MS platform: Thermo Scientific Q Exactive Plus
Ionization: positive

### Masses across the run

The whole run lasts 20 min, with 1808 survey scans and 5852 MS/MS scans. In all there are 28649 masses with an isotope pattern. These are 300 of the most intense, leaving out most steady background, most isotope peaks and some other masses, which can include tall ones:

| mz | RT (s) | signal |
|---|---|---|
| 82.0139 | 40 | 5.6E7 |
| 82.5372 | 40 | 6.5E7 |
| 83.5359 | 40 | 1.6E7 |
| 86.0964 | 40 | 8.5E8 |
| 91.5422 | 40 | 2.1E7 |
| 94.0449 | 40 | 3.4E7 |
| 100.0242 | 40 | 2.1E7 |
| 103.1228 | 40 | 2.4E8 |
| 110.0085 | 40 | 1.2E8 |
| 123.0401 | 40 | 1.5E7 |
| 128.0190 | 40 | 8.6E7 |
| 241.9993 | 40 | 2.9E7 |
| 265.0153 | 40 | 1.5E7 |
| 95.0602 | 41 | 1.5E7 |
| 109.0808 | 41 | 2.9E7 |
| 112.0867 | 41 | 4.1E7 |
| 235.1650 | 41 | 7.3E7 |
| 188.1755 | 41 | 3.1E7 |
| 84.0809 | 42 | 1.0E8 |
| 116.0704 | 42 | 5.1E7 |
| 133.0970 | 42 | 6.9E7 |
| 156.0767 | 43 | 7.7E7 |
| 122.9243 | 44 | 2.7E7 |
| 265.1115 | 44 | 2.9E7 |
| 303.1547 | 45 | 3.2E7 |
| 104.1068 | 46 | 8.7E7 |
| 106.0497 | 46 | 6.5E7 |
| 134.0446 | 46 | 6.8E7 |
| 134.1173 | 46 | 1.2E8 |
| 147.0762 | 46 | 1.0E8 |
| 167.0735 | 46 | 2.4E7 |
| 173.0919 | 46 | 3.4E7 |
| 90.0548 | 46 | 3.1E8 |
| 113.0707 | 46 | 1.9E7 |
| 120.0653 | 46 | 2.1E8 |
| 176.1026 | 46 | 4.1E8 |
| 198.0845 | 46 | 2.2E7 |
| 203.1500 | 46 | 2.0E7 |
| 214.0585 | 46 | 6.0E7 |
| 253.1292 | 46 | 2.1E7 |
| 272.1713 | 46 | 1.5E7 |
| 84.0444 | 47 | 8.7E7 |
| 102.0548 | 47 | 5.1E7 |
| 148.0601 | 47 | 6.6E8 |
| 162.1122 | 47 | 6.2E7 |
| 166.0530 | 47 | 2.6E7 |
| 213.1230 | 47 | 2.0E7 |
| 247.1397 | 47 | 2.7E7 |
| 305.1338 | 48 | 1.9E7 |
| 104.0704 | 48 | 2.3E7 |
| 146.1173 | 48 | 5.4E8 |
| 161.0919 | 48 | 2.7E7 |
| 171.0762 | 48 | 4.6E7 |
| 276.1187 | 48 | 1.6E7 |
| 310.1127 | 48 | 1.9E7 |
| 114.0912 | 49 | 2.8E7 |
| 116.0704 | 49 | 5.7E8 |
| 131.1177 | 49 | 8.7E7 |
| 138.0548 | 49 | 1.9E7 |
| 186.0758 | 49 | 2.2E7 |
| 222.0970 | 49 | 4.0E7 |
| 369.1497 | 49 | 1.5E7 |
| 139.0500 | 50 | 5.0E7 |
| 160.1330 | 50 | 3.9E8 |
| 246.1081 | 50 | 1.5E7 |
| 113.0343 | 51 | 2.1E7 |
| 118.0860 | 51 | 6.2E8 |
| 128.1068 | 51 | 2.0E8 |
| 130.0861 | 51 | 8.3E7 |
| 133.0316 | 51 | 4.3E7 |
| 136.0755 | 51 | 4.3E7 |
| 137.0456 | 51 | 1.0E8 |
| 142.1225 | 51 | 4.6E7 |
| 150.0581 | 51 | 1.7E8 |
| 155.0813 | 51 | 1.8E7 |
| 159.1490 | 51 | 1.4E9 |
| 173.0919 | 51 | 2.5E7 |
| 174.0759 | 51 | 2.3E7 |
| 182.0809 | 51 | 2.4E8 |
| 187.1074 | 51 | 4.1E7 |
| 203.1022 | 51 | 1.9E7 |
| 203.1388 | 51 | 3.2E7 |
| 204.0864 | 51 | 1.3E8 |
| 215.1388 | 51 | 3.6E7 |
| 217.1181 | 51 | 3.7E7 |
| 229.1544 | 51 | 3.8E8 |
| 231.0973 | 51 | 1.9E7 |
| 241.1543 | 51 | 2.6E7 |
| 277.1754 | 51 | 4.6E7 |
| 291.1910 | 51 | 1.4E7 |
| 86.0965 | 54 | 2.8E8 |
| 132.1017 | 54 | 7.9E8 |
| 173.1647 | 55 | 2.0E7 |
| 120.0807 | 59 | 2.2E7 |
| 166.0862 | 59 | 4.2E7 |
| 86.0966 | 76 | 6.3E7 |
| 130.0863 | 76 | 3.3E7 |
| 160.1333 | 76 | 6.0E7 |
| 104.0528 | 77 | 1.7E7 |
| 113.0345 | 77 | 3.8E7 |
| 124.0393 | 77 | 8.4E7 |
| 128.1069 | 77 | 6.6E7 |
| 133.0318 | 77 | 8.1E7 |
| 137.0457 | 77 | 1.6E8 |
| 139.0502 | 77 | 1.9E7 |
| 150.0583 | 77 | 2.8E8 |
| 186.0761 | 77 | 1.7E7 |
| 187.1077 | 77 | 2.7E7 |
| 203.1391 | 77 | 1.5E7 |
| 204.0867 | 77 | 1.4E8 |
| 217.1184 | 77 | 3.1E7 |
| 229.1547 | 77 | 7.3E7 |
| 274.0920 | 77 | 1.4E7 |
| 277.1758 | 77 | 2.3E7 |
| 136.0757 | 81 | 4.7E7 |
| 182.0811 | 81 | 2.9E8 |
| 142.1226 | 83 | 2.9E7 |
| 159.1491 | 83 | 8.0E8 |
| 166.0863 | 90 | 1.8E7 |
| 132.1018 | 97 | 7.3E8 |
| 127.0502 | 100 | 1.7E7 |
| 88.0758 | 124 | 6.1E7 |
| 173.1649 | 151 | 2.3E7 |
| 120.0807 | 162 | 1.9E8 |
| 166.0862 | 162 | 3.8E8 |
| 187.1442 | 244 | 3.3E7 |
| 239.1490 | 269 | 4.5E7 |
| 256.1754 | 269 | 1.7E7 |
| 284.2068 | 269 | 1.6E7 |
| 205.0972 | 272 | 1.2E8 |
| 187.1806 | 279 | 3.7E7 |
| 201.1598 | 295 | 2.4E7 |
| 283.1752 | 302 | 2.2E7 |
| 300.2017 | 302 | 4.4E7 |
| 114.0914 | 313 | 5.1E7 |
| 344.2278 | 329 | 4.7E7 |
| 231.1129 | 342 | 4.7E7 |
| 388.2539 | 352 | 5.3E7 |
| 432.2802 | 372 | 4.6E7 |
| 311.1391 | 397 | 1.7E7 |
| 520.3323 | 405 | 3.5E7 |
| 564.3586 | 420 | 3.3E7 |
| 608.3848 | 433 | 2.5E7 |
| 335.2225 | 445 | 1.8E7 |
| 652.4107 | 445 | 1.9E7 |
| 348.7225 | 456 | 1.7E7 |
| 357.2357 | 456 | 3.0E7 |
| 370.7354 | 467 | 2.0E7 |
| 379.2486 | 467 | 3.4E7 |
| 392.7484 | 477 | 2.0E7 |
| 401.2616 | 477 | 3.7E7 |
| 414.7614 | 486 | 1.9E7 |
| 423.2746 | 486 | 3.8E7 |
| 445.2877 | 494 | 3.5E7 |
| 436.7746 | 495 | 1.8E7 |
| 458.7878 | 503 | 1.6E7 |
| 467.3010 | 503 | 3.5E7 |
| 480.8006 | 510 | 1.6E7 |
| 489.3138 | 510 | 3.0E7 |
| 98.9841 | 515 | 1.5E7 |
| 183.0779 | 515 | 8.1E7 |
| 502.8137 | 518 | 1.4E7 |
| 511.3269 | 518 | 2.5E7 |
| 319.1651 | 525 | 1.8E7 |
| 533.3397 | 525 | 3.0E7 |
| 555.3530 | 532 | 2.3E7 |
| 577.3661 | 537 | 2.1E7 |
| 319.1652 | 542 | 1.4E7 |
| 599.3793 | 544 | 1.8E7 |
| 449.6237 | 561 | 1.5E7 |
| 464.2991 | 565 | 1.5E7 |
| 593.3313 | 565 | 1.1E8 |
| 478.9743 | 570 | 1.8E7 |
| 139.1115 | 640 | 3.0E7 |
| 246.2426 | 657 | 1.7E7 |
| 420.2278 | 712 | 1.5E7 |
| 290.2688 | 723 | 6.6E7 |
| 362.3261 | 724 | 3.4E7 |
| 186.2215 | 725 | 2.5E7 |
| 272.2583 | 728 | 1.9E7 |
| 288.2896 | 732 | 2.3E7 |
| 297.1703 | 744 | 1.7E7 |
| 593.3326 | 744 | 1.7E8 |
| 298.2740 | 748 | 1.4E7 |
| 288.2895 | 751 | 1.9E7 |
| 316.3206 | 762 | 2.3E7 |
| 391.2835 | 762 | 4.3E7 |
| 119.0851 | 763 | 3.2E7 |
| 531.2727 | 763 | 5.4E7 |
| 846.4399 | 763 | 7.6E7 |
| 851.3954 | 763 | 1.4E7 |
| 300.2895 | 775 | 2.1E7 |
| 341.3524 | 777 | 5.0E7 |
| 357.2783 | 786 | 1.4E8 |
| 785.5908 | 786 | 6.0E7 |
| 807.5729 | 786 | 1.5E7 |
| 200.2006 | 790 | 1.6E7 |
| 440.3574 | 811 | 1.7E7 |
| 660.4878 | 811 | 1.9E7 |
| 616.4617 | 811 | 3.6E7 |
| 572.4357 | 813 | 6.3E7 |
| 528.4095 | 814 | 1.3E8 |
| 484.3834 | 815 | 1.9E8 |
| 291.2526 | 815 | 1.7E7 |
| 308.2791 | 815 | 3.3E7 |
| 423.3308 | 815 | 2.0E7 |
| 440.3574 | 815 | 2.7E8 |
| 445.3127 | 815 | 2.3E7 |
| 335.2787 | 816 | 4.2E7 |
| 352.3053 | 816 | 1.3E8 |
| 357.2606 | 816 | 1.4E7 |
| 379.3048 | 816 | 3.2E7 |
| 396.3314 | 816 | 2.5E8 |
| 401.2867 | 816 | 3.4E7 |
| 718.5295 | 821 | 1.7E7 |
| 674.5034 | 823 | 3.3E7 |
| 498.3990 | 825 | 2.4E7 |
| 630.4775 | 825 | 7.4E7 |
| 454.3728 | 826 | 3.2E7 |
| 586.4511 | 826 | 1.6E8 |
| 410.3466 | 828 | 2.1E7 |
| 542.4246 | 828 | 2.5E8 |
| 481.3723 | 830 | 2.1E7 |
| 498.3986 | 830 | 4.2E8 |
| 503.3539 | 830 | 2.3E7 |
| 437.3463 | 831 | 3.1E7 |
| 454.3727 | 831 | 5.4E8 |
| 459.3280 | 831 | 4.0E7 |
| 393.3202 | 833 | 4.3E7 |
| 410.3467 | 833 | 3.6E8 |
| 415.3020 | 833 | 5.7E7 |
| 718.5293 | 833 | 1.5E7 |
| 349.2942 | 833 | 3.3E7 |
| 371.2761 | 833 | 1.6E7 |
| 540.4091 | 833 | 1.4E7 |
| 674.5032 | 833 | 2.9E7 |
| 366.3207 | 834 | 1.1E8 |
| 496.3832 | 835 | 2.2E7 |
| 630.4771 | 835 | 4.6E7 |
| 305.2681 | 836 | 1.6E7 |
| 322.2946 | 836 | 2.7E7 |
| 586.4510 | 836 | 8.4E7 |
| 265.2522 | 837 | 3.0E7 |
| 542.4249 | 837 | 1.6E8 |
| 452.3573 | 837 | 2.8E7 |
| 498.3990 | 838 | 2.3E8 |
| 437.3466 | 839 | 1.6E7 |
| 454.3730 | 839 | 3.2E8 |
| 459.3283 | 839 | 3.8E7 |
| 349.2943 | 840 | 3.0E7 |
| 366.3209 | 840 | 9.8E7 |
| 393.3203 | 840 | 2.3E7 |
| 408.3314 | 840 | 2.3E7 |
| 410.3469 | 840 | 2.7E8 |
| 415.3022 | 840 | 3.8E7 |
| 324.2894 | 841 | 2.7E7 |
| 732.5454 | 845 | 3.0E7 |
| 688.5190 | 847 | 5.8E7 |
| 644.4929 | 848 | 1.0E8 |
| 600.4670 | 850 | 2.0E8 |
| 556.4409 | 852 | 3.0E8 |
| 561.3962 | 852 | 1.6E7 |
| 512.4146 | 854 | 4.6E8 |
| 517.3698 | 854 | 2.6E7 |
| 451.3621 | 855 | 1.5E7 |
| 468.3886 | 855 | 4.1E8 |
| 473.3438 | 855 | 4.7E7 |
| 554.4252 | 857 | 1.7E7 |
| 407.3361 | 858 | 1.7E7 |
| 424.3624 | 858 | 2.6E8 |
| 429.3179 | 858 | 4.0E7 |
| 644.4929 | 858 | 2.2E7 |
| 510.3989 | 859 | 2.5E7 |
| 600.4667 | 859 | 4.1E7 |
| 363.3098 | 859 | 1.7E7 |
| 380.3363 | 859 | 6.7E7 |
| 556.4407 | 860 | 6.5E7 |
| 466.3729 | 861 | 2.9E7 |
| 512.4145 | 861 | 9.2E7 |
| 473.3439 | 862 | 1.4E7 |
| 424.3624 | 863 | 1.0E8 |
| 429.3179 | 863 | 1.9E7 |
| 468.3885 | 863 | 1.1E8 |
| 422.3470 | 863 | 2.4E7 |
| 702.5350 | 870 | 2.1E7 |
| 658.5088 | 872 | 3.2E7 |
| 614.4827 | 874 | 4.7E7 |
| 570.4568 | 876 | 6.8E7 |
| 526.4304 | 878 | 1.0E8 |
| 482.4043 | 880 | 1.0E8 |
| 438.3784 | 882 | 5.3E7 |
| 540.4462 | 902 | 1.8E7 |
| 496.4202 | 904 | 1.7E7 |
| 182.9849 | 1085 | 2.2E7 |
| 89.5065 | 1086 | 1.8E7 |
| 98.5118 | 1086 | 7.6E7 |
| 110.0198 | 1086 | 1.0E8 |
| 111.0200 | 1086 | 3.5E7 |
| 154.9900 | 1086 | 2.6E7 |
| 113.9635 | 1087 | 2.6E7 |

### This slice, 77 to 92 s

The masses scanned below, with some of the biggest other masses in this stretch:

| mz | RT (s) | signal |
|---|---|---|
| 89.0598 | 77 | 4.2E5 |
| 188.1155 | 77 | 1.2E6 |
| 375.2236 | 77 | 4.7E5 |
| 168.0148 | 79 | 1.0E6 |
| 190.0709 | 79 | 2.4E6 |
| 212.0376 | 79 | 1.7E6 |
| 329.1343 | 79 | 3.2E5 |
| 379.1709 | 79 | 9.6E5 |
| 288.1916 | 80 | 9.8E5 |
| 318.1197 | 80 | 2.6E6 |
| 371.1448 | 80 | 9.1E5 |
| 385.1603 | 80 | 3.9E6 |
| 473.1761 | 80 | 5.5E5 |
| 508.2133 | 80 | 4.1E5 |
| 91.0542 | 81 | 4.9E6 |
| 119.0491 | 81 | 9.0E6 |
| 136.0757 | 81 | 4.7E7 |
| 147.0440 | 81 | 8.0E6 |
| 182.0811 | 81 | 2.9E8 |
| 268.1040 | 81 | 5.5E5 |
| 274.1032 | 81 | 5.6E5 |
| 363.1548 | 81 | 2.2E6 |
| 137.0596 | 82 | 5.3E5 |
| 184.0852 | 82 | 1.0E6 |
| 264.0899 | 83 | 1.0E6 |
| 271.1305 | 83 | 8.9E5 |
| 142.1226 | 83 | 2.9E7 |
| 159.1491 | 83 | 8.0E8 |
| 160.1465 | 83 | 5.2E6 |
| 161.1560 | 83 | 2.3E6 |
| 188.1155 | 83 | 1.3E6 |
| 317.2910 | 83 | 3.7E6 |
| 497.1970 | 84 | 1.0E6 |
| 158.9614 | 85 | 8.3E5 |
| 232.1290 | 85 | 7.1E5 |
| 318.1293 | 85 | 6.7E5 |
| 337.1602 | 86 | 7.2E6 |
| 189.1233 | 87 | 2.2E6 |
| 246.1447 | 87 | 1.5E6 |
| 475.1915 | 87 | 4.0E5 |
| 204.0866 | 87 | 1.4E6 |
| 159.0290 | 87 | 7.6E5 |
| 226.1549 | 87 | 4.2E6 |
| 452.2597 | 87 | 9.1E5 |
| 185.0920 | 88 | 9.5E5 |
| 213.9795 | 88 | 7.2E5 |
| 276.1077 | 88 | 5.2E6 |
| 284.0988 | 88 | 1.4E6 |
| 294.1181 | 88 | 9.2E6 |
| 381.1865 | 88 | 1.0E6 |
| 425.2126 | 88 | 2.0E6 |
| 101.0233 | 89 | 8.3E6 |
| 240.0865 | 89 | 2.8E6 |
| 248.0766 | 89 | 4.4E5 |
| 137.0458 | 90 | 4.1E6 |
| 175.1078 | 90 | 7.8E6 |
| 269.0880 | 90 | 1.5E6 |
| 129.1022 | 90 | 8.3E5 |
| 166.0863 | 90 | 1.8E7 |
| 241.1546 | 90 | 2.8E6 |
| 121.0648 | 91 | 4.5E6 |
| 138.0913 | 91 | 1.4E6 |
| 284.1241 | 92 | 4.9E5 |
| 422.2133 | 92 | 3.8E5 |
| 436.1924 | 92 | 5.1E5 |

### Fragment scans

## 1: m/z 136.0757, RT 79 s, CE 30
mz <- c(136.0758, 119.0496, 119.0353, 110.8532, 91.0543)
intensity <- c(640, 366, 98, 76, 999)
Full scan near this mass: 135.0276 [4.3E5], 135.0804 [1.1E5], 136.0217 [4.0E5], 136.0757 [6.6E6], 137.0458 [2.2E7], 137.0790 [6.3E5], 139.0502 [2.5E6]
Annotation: Composition C8H10NO+; not identified further.
Peak formulas, by exact mass:
- m/z 91.0543 C7H7+ loss of CH3NO
- m/z 119.0496 C8H7O+ loss of NH3
- m/z 136.0758 C8H10NO+ (precursor)

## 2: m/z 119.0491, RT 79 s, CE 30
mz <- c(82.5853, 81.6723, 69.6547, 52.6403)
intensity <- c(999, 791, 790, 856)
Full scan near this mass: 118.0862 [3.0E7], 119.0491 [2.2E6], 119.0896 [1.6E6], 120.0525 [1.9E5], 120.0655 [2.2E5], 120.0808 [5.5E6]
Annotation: Comes out with scan 1, whose fragments include this mass, so it may be a piece formed before the scan. Going by this scan only: Composition C8H7O+; not identified further. May be an in-source fragment. Much of the strong signal is not assigned to this ion.

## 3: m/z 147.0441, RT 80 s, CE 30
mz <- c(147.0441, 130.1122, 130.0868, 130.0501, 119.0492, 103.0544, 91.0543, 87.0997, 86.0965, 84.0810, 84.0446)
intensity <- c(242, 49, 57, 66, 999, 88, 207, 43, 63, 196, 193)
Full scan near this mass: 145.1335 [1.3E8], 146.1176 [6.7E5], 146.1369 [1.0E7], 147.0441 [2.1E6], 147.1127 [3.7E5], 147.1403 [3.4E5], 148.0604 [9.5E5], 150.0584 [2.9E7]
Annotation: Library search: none. No formula scored well. Precursor loses CO to 119.0492. Low-mass fragments fit 103.0544 C8H7+, 91.0543 C7H7+, 84.0810 C5H10N+, 84.0446 C4H6NO+.

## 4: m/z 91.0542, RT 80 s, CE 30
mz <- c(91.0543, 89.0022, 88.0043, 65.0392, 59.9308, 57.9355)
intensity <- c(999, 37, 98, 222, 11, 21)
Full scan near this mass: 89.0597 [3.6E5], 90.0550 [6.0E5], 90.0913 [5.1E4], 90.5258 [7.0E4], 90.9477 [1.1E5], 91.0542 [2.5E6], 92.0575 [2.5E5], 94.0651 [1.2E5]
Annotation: Appears at about the same time as scan 1, which has this ion among its fragments, so it may be a piece broken off in the ion source. From this scan alone: Best ion formula, uncertain: C7H7+.
Peak formulas, by exact mass:
- m/z 65.0392 C5H5+ loss of C2H2
- m/z 91.0543 C7H7+ (precursor)

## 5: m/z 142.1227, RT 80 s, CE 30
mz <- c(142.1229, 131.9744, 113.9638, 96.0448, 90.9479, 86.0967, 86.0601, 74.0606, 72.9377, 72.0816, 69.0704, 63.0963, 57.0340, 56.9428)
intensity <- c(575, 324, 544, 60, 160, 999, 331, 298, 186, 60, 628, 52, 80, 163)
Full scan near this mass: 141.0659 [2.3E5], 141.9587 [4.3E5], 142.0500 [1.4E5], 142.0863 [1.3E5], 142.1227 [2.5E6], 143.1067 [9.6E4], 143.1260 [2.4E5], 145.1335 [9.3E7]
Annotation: Composition C8H16NO+; not identified further.
Peak formulas, by exact mass:
- m/z 57.0340 C3H5O+ loss of C5H11N
- m/z 69.0704 C5H9+ loss of C3H7NO
- m/z 72.0816 C4H10N+ loss of C4H6O
- m/z 74.0606 C3H8NO+ loss of C5H8
- m/z 86.0601 C4H8NO+ loss of C4H8
- m/z 86.0967 C5H12N+ loss of C3H4O
- m/z 142.1229 C8H16NO+ (precursor)

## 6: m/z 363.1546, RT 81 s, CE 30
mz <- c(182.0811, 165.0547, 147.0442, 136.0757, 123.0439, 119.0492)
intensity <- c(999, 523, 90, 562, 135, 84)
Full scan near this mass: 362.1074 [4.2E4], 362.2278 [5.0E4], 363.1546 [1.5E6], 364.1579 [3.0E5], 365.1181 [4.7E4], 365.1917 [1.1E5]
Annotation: Composition C18H23N2O6+; not identified further. Likely class: Carboxylic acids and derivatives.
Peak formulas, by exact mass:
- m/z 119.0492 C8H7O+
- m/z 123.0439 C7H7O2+
- m/z 136.0757 C8H10NO+
- m/z 147.0442 C9H7O2+
- m/z 165.0547 C9H9O3+
- m/z 182.0811 C9H12NO3+

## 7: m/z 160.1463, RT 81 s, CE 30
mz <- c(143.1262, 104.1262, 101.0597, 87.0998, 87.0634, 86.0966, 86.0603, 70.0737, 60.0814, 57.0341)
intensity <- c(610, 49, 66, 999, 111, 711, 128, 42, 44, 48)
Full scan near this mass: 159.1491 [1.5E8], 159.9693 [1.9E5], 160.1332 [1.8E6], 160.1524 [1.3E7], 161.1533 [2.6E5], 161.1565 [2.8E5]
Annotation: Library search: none. No formula scored well. Low-mass fragments fit 86.0966 C5H12N+, 86.0603 C4H8NO+. The spectrum may be mixed.

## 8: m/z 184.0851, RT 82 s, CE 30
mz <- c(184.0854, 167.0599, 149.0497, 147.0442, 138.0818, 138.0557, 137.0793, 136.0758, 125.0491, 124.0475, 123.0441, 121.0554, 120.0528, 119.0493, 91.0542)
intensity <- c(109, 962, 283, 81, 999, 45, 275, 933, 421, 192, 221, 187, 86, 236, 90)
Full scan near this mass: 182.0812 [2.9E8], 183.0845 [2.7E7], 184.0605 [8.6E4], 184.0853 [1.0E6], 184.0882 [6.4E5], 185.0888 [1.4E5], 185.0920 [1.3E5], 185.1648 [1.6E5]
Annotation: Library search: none. No formula scored well. Low-mass fragments fit 136.0758 C8H10NO+, 123.0441 C7H7O2+, 91.0542 C7H7+.

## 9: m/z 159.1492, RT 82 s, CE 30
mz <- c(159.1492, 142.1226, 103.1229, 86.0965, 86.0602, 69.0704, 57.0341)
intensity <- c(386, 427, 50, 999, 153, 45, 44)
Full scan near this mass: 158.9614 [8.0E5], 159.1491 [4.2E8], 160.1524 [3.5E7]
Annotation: [M+H]+, C8H18N2O, CCC(=O)NCCCCCN, C3:0 Cadaverine [level 2].
Peak formulas, by exact mass:
- m/z 57.0341 C3H5O+
- m/z 69.0704 C5H9+ loss of C3H10N2O
- m/z 86.0602 C4H8NO+ from *CNC(=O)CC
- m/z 86.0965 C5H12N+ from *CCCCCN
- m/z 103.1229 C5H15N2+ from *NCCCCCN
- m/z 142.1226 C8H16NO+ loss of NH3
- m/z 159.1492 C8H19N2O+ (precursor)

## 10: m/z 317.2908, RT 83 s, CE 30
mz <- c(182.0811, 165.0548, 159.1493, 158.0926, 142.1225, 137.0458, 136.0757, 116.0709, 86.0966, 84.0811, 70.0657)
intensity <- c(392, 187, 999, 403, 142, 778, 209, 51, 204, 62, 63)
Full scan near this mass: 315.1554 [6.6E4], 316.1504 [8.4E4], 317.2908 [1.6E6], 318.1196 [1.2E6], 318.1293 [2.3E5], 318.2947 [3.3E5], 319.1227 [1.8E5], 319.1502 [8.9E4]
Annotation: Elutes with scan 9, and the two masses fit one molecule, C8H18N2O, as [M+H]+ there and [2M+H]+ here. Likely C3:0 Cadaverine, CCC(=O)NCCCCCN (C8H18N2O, [2M+H]+). Likely class: Carboxylic acids and derivatives. This ion alone may not settle the call.
Peak formulas, by exact mass:
- m/z 70.0657 C4H8N+
- m/z 84.0811 C5H10N+
- m/z 86.0966 C5H12N+ from *CCCCCN
- m/z 116.0709 C5H10NO2+
- m/z 136.0757 C8H10NO+
- m/z 142.1225 C8H16NO+ from *CCCCCNC(=O)CC
- m/z 158.0926 C6H12N3O2+
- m/z 159.1493 C8H19N2O+

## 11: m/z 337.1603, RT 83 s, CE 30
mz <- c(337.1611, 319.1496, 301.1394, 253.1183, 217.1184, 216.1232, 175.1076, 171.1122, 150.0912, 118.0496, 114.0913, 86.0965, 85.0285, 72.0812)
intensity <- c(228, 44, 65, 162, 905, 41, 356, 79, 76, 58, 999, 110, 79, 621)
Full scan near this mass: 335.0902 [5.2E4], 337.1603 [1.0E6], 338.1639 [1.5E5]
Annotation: Ion C13H25N2O8+, likely [M+H]+ of C13H24N2O8; structure open. Likely class: Carboxylic acids and derivatives.
Chance of each structure for C13H24N2O8 [M+H]+:
- CC(C)C(NC1OC(CO)C(O)C(O)C1O)C(=O)NCC(=O)O (in silico) (12%)
- none of these (88%)
Peak formulas, by exact mass:
- m/z 72.0812 C4H10N+
- m/z 85.0285 C4H5O2+
- m/z 86.0965 C5H12N+
- m/z 114.0913 C6H12NO+
- m/z 118.0496 C4H8NO3+
- m/z 150.0912 C9H12NO+
- m/z 171.1122 C8H15N2O2+
- m/z 175.1076 C7H15N2O3+
- m/z 216.1232 C10H18NO4+
- m/z 217.1184 C9H17N2O4+
- m/z 253.1183 C12H17N2O4+
- m/z 301.1394 C13H21N2O6+ loss of 2 H2O
- m/z 319.1496 C13H23N2O7+ loss of H2O
- m/z 337.1611 C13H25N2O8+ (precursor)

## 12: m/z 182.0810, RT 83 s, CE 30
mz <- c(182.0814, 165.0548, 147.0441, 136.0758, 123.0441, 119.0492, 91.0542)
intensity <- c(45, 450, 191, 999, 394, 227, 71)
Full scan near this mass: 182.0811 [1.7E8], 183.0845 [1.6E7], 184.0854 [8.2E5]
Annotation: [M+H]+, C9H11NO3, NC(Cc1ccc(O)cc1)C(=O)O, Tyrosine [level 2]. (Carboxylic acids and derivatives).
Peak formulas, by exact mass:
- m/z 91.0542 C7H7+ loss of C2H5NO3
- m/z 119.0492 C8H7O+ loss of CH5NO2
- m/z 123.0441 C7H7O2+ loss of C2H5NO
- m/z 136.0758 C8H10NO+ loss of CH2O2
- m/z 147.0441 C9H7O2+ loss of H2O + NH3
- m/z 165.0548 C9H9O3+ loss of NH3
- m/z 182.0814 C9H12NO3+ (precursor)

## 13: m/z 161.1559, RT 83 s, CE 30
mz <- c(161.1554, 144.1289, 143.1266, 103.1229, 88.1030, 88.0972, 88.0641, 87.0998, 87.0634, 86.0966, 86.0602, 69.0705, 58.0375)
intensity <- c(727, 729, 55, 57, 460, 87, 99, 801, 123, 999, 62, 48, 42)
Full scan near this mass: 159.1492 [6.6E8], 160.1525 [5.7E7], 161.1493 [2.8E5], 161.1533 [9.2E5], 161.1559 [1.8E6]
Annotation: Composition C8H19N2O+; not identified further. The selected precursor is its M+2 isotope peak.

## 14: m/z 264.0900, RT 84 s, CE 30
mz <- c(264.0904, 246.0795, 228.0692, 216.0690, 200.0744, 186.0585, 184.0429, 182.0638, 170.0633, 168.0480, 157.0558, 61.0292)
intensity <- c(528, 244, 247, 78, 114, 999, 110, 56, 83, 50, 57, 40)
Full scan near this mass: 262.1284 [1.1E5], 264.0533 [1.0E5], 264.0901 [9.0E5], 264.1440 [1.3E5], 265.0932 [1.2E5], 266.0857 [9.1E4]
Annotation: Ion C10H18NO5S+, likely [M+H]+ of C10H17NO5S; structure open. Likely class: Azoles.
Peak formulas, by exact mass:
- m/z 61.0292 C2H5O2+
- m/z 168.0480 C8H10NOS+
- m/z 170.0633 C8H12NOS+ loss of C2H6O4
- m/z 182.0638 C9H12NOS+
- m/z 184.0429 C8H10NO2S+
- m/z 186.0585 C8H12NO2S+ loss of C2H6O3
- m/z 200.0744 C9H14NO2S+ loss of CH2O2 + H2O
- m/z 216.0690 C9H14NO3S+ loss of CH4O2
- m/z 228.0692 C10H14NO3S+ loss of 2 H2O
- m/z 246.0795 C10H16NO4S+ loss of H2O
- m/z 264.0904 C10H18NO5S+ (precursor)

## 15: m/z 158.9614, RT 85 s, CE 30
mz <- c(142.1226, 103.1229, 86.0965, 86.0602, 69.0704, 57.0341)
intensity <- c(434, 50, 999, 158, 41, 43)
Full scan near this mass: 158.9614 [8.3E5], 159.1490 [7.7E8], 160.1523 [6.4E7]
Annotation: Reads as salt cluster ion. This scan alone may not settle the call. The spectrum may be mixed.

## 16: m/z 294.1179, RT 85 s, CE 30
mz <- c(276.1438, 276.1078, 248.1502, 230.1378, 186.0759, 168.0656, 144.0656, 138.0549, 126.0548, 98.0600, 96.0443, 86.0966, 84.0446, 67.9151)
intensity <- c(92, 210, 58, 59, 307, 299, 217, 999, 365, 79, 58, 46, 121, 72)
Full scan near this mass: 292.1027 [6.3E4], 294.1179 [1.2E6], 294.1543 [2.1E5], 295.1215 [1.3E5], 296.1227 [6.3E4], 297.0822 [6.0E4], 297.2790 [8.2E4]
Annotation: Putatively N-Acetylmuramic Acid (C11H19NO8, [M+H]+): CC(=O)NC1C(O)OC(CO)C(O)C1OC(C)C(=O)O. Class: Organic oxygen compounds / Organooxygen compounds.
Peak formulas, by exact mass:
- m/z 84.0446 C4H6NO+
- m/z 96.0443 C5H6NO+
- m/z 98.0600 C5H8NO+
- m/z 126.0548 C6H8NO2+
- m/z 138.0549 C7H8NO2+
- m/z 144.0656 C6H10NO3+
- m/z 168.0656 C8H10NO3+
- m/z 186.0759 C8H12NO4+
- m/z 276.1078 C11H18NO7+ loss of H2O

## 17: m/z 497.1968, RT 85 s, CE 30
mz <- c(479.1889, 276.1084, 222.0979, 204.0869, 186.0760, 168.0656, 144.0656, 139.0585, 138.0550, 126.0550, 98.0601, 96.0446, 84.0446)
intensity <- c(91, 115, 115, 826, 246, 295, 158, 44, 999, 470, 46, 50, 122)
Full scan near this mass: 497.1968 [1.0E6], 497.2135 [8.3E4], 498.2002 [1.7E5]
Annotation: (NAG)(NAM)-None, C19H32N2O13, [M+H]+, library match (level 2). SMILES CC(=O)NC1C(OC2C(CO)OC(O)C(NC(C)=O)C2OC(C)C(=O)O)OC(CO)C(O)C1O Regioisomers cannot be ruled out by MS2. Belongs to Organooxygen compounds.
Peak formulas, by exact mass:
- m/z 84.0446 C4H6NO+
- m/z 98.0601 C5H8NO+
- m/z 126.0550 C6H8NO2+
- m/z 138.0550 C7H8NO2+
- m/z 144.0656 C6H10NO3+
- m/z 168.0656 C8H10NO3+
- m/z 186.0760 C8H12NO4+
- m/z 204.0869 C8H14NO5+ HexNAc oxonium
- m/z 276.1084 C11H18NO7+ from *C1C(CO)OC(O)C(NC(C)=O)C1OC(C)C(=O)O

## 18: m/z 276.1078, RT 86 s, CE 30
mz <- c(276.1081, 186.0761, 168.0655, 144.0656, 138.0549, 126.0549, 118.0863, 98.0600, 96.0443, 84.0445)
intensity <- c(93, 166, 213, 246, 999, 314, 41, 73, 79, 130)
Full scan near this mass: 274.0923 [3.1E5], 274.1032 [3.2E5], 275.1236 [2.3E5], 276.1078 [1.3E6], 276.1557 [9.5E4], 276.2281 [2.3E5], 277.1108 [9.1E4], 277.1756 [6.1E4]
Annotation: Elutes with scan 16, and the two masses fit one molecule, C11H19NO8, as [M+H]+ there and [M+H-H2O]+ here. So this ion is probably C11H18NO7+.
Peak formulas, by exact mass:
- m/z 84.0445 C4H6NO+
- m/z 96.0443 C5H6NO+
- m/z 98.0600 C5H8NO+
- m/z 118.0863 C5H12NO2+
- m/z 126.0549 C6H8NO2+
- m/z 138.0549 C7H8NO2+
- m/z 144.0656 C6H10NO3+
- m/z 168.0655 C8H10NO3+
- m/z 186.0761 C8H12NO4+ loss of C3H6O3
- m/z 276.1081 C11H18NO7+ (precursor)

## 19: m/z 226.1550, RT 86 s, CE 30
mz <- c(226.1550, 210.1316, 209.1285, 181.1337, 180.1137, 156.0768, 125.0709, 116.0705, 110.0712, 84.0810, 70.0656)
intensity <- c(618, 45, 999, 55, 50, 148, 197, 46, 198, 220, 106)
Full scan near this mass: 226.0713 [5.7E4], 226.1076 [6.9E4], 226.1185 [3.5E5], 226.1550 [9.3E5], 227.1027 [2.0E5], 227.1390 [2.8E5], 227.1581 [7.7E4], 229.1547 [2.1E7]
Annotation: Composition C11H20N3O2+; not identified further. Likely class: Carboxylic acids and derivatives.
Peak formulas, by exact mass:
- m/z 70.0656 C4H8N+
- m/z 84.0810 C5H10N+
- m/z 110.0712 C5H8N3+
- m/z 116.0705 C5H10NO2+
- m/z 125.0709 C6H9N2O+
- m/z 156.0768 C6H10N3O2+ loss of C5H10
- m/z 180.1137 C9H14N3O+ loss of C2H6O
- m/z 181.1337 C10H17N2O+ loss of CH3NO
- m/z 209.1285 C11H17N2O2+ loss of NH3
- m/z 226.1550 C11H20N3O2+ (precursor)

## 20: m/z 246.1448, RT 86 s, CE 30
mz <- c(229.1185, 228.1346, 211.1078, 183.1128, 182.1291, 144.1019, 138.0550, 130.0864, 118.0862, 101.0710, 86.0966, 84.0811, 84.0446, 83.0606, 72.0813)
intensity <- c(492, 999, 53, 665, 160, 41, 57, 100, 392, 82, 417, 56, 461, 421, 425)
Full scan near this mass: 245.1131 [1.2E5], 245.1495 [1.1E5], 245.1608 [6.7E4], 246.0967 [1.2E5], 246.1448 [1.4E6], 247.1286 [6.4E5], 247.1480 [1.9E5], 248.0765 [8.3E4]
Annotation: Ion C10H20N3O4+, likely [M+H]+ of C10H19N3O4; structure open. Likely class: Carboxylic acids and derivatives.
Chance of each structure for C10H19N3O4 [M+H]+:
- Glutaminyl-Valine, CC(C)C(NC(=O)C(N)CCC(N)=O)C(=O)O (45%)
- none of these (55%)
Peak formulas, by exact mass:
- m/z 72.0813 C4H10N+
- m/z 83.0606 C4H7N2+
- m/z 84.0446 C4H6NO+
- m/z 84.0811 C5H10N+
- m/z 86.0966 C5H12N+
- m/z 101.0710 C4H9N2O+
- m/z 118.0862 C5H12NO2+
- m/z 130.0864 C6H12NO2+
- m/z 138.0550 C7H8NO2+
- m/z 144.1019 C7H14NO2+
- m/z 182.1291 C9H16N3O+ loss of CH2O2 + H2O
- m/z 183.1128 C9H15N2O2+ loss of CH5NO2
- m/z 211.1078 C10H15N2O3+ loss of H2O + NH3
- m/z 228.1346 C10H18N3O3+ loss of H2O
- m/z 229.1185 C10H17N2O4+ loss of NH3

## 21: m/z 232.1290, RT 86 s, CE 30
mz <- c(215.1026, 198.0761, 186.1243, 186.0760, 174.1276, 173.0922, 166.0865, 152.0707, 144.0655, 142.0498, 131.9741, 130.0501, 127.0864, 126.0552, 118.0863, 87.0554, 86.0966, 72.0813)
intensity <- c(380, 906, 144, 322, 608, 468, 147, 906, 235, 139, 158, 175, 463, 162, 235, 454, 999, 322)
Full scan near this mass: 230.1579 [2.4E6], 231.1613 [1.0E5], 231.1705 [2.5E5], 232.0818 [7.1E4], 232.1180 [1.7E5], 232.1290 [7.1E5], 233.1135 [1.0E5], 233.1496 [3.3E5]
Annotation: Ion C9H18N3O4+, likely [M+H]+ of C9H17N3O4; structure open. Likely class: Carboxylic acids and derivatives.
Chance of each structure for C9H17N3O4 [M+H]+:
- Asn-Val, CC(C)C(NC(=O)C(N)CC(N)=O)C(=O)O (32%)
- none of these (68%)
Peak formulas, by exact mass:
- m/z 72.0813 C4H10N+
- m/z 86.0966 C5H12N+
- m/z 87.0554 C3H7N2O+
- m/z 118.0863 C5H12NO2+
- m/z 126.0552 C6H8NO2+
- m/z 127.0864 C6H11N2O+
- m/z 130.0501 C5H8NO3+
- m/z 142.0498 C6H8NO3+ loss of C3H10N2O
- m/z 144.0655 C6H10NO3+ loss of C3H8N2O
- m/z 152.0707 C8H10NO2+
- m/z 173.0922 C7H13N2O3+ loss of C2H5NO
- m/z 186.0760 C8H12NO4+ loss of CH6N2
- m/z 186.1243 C8H16N3O2+ loss of CH2O2
- m/z 215.1026 C9H15N2O4+ loss of NH3

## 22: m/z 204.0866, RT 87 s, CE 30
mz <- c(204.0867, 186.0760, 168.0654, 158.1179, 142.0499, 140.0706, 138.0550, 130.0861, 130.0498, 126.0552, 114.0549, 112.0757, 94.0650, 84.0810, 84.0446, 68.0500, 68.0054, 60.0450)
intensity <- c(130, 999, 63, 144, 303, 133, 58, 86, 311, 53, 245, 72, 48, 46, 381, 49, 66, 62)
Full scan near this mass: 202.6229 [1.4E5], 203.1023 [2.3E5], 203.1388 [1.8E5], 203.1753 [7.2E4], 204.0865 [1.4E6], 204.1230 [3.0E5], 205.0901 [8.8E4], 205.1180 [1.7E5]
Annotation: Ion C8H14NO5+, likely [M+H]+ of C8H13NO5; structure open. Likely class: Carboxylic acids and derivatives.
Peak formulas, by exact mass:
- m/z 60.0450 C2H6NO+
- m/z 68.0500 C4H6N+
- m/z 84.0446 C4H6NO+
- m/z 84.0810 C5H10N+
- m/z 94.0650 C6H8N+
- m/z 112.0757 C6H10NO+ loss of C2H4O4
- m/z 114.0549 C5H8NO2+ loss of C3H6O3
- m/z 126.0552 C6H8NO2+ loss of C2H6O3
- m/z 130.0498 C5H8NO3+ loss of C3H6O2
- m/z 130.0861 C6H12NO2+ loss of C2H2O3
- m/z 138.0550 C7H8NO2+
- m/z 140.0706 C7H10NO2+ loss of CH2O2 + H2O
- m/z 142.0499 C6H8NO3+ loss of C2H6O2
- m/z 168.0654 C8H10NO3+ loss of 2 H2O
- m/z 186.0760 C8H12NO4+ loss of H2O
- m/z 204.0867 C8H14NO5+ (precursor)

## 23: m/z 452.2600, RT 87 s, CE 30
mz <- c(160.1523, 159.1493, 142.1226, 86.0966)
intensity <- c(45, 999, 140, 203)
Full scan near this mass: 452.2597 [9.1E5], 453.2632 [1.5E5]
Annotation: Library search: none. Formula candidates: C19H38N3O9+ 0.20. Low-mass fragments fit 159.1493 C8H19N2O+, 142.1226 C8H16NO+, 86.0966 C5H12N+.

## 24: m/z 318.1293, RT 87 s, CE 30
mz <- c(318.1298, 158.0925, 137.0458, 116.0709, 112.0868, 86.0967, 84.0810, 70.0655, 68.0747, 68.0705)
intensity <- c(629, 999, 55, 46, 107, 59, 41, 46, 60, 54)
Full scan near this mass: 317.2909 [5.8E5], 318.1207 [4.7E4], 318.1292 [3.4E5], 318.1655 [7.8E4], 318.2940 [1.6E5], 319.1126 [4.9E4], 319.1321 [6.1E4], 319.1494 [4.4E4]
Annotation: Formula only (level 4): C12H19N3O7, [M+H]+.
Peak formulas, by exact mass:
- m/z 70.0655 C4H8N+
- m/z 84.0810 C5H10N+
- m/z 86.0967 C5H12N+
- m/z 112.0868 C5H10N3+
- m/z 116.0709 C5H10NO2+
- m/z 158.0925 C6H12N3O2+
- m/z 318.1298 C12H20N3O7+ (precursor)

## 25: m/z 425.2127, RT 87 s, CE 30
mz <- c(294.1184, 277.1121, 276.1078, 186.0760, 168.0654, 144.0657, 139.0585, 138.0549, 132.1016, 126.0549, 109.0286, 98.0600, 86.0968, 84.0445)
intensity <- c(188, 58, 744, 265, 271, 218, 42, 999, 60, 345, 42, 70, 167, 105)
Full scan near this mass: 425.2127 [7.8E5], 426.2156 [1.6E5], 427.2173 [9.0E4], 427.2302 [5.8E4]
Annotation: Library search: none. No formula scored well. Low-mass fragments fit 168.0654 C8H10NO3+, 144.0657 C6H10NO3+, 138.0549 C7H8NO2+, 132.1016 C6H14NO2+, 126.0549 C6H8NO2+, 98.0600 C5H8NO+, 86.0968 C5H12N+, 84.0445 C4H6NO+.

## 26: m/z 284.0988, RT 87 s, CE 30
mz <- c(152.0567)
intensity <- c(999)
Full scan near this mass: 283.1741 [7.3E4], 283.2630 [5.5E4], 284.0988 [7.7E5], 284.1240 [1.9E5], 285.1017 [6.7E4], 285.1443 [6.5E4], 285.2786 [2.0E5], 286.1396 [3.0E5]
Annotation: Tentatively Guanosine, Nc1nc2c(ncn2C2OC(CO)C(O)C2O)c(=O)[nH]1 or a related isomer (C10H13N5O5, [M+H]+). Likely class: Purine nucleosides.
Chance of each structure for C10H13N5O5 [M+H]+:
- Guanosine, Nc1nc2c(ncn2C2OC(CO)C(O)C2O)c(=O)[nH]1 (18%)
- Nc1c2ncn(C3OC(CO)C(O)C3O)c2nc[n+]1[O-] (5%)
- Crotonoside, Nc1nc(O)nc2c1ncn2C1OC(CO)C(O)C1O (3%)
- none of these (74%)
Peak formulas, by exact mass:
- m/z 152.0567 C5H6N5O+

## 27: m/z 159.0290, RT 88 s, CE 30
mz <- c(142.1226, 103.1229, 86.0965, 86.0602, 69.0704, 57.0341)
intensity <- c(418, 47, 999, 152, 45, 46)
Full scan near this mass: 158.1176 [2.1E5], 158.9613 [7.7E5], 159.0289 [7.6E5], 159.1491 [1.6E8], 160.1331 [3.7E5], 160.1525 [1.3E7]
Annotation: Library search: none. No formula scored well. The spectrum may be mixed.

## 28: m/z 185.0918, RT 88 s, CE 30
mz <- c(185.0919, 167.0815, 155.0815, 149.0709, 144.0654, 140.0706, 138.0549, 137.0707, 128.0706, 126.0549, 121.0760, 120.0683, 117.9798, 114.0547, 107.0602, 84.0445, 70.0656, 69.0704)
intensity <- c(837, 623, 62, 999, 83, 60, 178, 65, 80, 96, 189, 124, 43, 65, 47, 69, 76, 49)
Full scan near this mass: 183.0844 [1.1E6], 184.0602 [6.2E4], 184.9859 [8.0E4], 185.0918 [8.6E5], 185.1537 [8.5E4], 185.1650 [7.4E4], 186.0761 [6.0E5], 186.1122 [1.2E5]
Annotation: Ion C8H13N2O3+, likely [M+H]+ of C8H12N2O3; structure open.
Peak formulas, by exact mass:
- m/z 69.0704 C5H9+
- m/z 70.0656 C4H8N+
- m/z 84.0445 C4H6NO+
- m/z 107.0602 C6H7N2+ loss of C2H6O3
- m/z 114.0547 C5H8NO2+ loss of C3H5NO
- m/z 120.0683 C7H8N2+•
- m/z 121.0760 C7H9N2+ loss of CH2O2 + H2O
- m/z 126.0549 C6H8NO2+ loss of C2H5NO
- m/z 128.0706 C6H10NO2+ loss of C2H3NO
- m/z 137.0707 C7H9N2O+ loss of CH4O2
- m/z 138.0549 C7H8NO2+ loss of CH5NO
- m/z 140.0706 C7H10NO2+ loss of CH3NO
- m/z 144.0654 C6H10NO3+ loss of C2H3N
- m/z 149.0709 C8H9N2O+ loss of 2 H2O
- m/z 155.0815 C7H11N2O2+ loss of CH2O
- m/z 167.0815 C8H11N2O2+ loss of H2O
- m/z 185.0919 C8H13N2O3+ (precursor)

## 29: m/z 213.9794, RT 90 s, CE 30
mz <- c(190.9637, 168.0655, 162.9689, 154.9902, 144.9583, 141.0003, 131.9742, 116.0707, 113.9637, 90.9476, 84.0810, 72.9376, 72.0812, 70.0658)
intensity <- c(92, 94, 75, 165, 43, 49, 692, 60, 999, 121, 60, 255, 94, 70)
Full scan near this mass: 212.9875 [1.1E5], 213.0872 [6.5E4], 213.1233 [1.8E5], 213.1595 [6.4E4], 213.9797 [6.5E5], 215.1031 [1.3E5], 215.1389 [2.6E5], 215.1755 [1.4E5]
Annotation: Reads as inorganic or metal-containing ion.

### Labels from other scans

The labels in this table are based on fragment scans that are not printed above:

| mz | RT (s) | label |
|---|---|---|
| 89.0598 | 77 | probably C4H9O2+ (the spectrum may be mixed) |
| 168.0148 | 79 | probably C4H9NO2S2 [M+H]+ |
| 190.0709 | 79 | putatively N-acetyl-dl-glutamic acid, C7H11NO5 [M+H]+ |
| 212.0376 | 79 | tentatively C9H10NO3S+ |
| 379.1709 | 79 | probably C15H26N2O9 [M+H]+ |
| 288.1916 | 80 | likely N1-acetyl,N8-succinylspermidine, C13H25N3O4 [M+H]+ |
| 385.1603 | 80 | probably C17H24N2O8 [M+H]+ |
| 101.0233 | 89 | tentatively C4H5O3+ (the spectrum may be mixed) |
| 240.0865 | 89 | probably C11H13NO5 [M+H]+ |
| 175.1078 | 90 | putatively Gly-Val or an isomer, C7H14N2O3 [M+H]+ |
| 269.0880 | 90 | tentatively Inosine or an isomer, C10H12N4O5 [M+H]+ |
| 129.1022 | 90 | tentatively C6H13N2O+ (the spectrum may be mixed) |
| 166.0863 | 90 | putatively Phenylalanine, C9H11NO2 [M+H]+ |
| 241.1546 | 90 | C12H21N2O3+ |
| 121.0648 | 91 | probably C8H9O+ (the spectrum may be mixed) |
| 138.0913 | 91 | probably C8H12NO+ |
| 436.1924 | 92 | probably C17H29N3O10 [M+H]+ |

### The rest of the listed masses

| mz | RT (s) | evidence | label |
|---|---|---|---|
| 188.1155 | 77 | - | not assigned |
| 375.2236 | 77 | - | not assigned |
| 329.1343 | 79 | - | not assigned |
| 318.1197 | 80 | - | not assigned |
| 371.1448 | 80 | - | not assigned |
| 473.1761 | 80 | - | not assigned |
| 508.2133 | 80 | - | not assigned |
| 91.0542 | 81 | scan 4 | tentatively C7H7+ |
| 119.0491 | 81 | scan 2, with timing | C8H7O+, probably an in-source fragment of the molecule that gives 182.0811 (putatively Tyrosine) |
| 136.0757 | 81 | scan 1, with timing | C8H10NO+, probably an in-source fragment of the molecule that gives 182.0811 (putatively Tyrosine) |
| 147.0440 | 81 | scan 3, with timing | probably an in-source fragment of the molecule that gives 182.0811 (putatively Tyrosine) |
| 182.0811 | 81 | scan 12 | putatively Tyrosine, C9H11NO3 [M+H]+ |
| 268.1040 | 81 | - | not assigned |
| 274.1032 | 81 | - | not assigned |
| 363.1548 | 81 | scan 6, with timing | probably [2M+H]+ of the molecule that gives 182.0811 (putatively Tyrosine) |
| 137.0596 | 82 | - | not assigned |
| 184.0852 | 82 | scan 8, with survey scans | probably an isotope peak of 182.0811 |
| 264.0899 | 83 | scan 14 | probably C10H17NO5S [M+H]+ |
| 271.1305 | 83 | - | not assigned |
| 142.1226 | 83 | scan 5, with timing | probably [M+H-NH3]+ of the molecule that gives 159.1491 (putatively C3:0 Cadaverine) |
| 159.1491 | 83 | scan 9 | putatively C3:0 Cadaverine, C8H18N2O [M+H]+ |
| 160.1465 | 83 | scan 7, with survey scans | probably an isotope peak of 159.1491 |
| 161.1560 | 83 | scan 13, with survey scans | probably an isotope peak of 159.1491 |
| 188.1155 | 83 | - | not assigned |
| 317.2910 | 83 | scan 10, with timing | probably [2M+H]+ of the molecule that gives 159.1491 (putatively C3:0 Cadaverine) |
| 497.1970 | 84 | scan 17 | putatively (NAG)(NAM)-None, C19H32N2O13 [M+H]+ |
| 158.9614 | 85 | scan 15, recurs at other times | probably a salt cluster ion (perhaps background, or a peak's tail) |
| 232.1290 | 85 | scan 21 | probably C9H17N3O4 [M+H]+ |
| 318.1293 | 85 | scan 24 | probably C12H19N3O7 [M+H]+ |
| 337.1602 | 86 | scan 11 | probably C13H24N2O8 [M+H]+ |
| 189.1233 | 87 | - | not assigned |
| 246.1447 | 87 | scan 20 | probably C10H19N3O4 [M+H]+ |
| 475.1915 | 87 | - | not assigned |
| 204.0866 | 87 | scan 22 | probably C8H13NO5 [M+H]+ |
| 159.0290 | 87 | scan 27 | not assigned |
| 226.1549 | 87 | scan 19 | C11H20N3O2+ |
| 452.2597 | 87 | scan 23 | not assigned |
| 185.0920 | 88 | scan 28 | probably C8H12N2O3 [M+H]+ |
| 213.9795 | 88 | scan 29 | probably an inorganic or metal-containing ion |
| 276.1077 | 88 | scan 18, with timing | probably [M+H-H2O]+ of the molecule that gives 294.1181 (putatively N-Acetylmuramic Acid) |
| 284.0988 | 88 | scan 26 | tentatively Guanosine or an isomer, C10H13N5O5 [M+H]+ |
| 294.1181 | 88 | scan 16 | putatively N-Acetylmuramic Acid, C11H19NO8 [M+H]+ |
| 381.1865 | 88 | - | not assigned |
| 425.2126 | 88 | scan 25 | not assigned |
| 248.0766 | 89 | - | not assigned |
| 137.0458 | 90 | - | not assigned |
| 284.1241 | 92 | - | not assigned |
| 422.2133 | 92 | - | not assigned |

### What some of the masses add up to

- At 81 s, 5 masses probably come from one molecule, putatively Tyrosine (C9H11NO3): 182.0811 [M+H]+, 363.1548 [2M+H]+, 119.0491 fragment, 136.0757 fragment and 147.0440 fragment.
- At 83 s, 3 masses probably come from one molecule, putatively C3:0 Cadaverine (C8H18N2O): 159.1491 [M+H]+, 317.2910 [2M+H]+ and 142.1226 [M+H-NH3]+.
- At 88 s, 2 masses probably come from one molecule, putatively N-Acetylmuramic Acid (C11H19NO8): 294.1181 [M+H]+ and 276.1077 [M+H-H2O]+.